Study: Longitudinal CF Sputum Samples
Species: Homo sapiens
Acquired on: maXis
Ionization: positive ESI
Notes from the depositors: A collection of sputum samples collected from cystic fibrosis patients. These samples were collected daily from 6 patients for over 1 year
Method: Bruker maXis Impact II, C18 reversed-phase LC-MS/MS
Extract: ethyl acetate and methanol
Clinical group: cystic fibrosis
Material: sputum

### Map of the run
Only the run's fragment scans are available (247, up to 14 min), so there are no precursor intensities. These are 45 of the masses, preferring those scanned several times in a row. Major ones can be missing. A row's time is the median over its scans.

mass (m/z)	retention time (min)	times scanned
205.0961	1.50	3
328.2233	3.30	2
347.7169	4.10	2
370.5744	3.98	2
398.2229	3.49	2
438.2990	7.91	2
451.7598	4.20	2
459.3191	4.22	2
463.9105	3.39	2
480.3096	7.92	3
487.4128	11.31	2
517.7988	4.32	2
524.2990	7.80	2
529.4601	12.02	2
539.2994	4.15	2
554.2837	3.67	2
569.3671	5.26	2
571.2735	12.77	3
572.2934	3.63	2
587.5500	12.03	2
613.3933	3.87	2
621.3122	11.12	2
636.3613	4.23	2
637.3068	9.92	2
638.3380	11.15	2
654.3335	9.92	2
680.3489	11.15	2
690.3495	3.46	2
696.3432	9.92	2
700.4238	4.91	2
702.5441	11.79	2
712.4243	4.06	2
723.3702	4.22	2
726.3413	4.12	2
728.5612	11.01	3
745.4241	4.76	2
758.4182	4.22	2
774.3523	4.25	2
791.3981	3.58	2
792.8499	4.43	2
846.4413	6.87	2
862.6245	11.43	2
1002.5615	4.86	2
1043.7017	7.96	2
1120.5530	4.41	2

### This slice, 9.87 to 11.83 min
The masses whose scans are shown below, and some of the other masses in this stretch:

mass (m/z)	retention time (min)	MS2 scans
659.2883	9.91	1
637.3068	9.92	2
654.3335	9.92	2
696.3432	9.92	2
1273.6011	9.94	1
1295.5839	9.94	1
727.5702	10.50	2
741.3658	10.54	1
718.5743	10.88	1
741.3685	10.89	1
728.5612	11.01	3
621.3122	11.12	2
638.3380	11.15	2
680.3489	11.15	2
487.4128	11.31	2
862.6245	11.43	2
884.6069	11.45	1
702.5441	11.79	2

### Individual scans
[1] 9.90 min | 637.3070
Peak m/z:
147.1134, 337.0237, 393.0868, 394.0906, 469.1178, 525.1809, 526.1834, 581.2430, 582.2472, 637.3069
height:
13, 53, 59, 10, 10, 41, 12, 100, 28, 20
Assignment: Mass differences fit C4H8 to 581.2430. Best ion formula, uncertain: C33H51O8P2+.

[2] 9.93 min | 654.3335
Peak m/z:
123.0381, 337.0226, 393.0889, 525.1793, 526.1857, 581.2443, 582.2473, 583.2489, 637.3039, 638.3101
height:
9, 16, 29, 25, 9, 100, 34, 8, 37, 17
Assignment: Mass differences fit NH3 to 637.3039. Best ion formula, uncertain: C33H54NO8P2+. The call may need more than this one scan.

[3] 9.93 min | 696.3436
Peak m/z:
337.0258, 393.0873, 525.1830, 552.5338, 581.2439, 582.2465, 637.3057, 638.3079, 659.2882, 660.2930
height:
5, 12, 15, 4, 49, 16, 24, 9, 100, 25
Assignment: No confident formula. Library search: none.

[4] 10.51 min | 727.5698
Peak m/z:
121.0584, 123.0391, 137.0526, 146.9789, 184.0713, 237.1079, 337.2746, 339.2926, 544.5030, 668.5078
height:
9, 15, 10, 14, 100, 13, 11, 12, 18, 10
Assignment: Candidate ion formulas, none certain: C39H81N2NaO6P+, score 0.09. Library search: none.

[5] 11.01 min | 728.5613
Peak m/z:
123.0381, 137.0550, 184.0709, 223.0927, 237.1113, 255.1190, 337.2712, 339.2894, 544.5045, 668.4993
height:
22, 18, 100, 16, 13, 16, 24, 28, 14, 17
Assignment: Best ion formula, uncertain: C41H79NO7P+.

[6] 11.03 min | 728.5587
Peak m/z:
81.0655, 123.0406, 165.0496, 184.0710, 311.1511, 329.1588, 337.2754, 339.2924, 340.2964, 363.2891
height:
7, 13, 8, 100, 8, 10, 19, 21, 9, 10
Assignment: The ion is C41H79NO7P+. This scan alone may not settle the call.

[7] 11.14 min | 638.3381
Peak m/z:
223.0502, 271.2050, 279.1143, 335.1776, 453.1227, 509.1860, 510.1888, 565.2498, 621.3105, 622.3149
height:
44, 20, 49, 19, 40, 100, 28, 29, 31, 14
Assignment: The ion is C33H54NO7P2+.

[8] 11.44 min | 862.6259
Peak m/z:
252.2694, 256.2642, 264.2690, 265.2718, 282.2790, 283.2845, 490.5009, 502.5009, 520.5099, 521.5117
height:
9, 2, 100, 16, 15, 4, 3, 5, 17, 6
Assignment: The ion is C46H88NO13+. This scan alone may not settle the call.

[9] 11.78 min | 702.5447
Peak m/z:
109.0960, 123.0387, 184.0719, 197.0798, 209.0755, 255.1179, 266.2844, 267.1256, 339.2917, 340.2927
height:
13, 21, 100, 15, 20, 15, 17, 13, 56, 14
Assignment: Best ion formula, uncertain: C39H77NO7P+. Likely class: Glycerophospholipids.

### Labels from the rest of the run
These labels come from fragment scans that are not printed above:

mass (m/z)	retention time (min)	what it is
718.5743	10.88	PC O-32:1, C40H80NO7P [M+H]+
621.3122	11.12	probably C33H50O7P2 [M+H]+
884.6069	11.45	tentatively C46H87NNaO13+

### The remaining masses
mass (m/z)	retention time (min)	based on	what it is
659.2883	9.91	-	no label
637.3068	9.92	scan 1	tentatively C33H51O8P2+
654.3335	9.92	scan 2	tentatively C33H54NO8P2+
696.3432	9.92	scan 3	no label
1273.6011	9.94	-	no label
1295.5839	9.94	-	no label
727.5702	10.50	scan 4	no label
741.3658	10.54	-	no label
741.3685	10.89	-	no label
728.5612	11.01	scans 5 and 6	tentatively C41H79NO7P+
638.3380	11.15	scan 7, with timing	probably [M+NH4]+ of the molecule that gives 621.3122 (C33H50O7P2)
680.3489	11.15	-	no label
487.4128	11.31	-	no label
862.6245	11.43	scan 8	probably C46H88NO13+
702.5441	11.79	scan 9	tentatively C39H77NO7P+

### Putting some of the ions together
- At 11.12 min, 2 masses probably come from one molecule, C33H50O7P2: 621.3122 [M+H]+ and 638.3380 [M+NH4]+.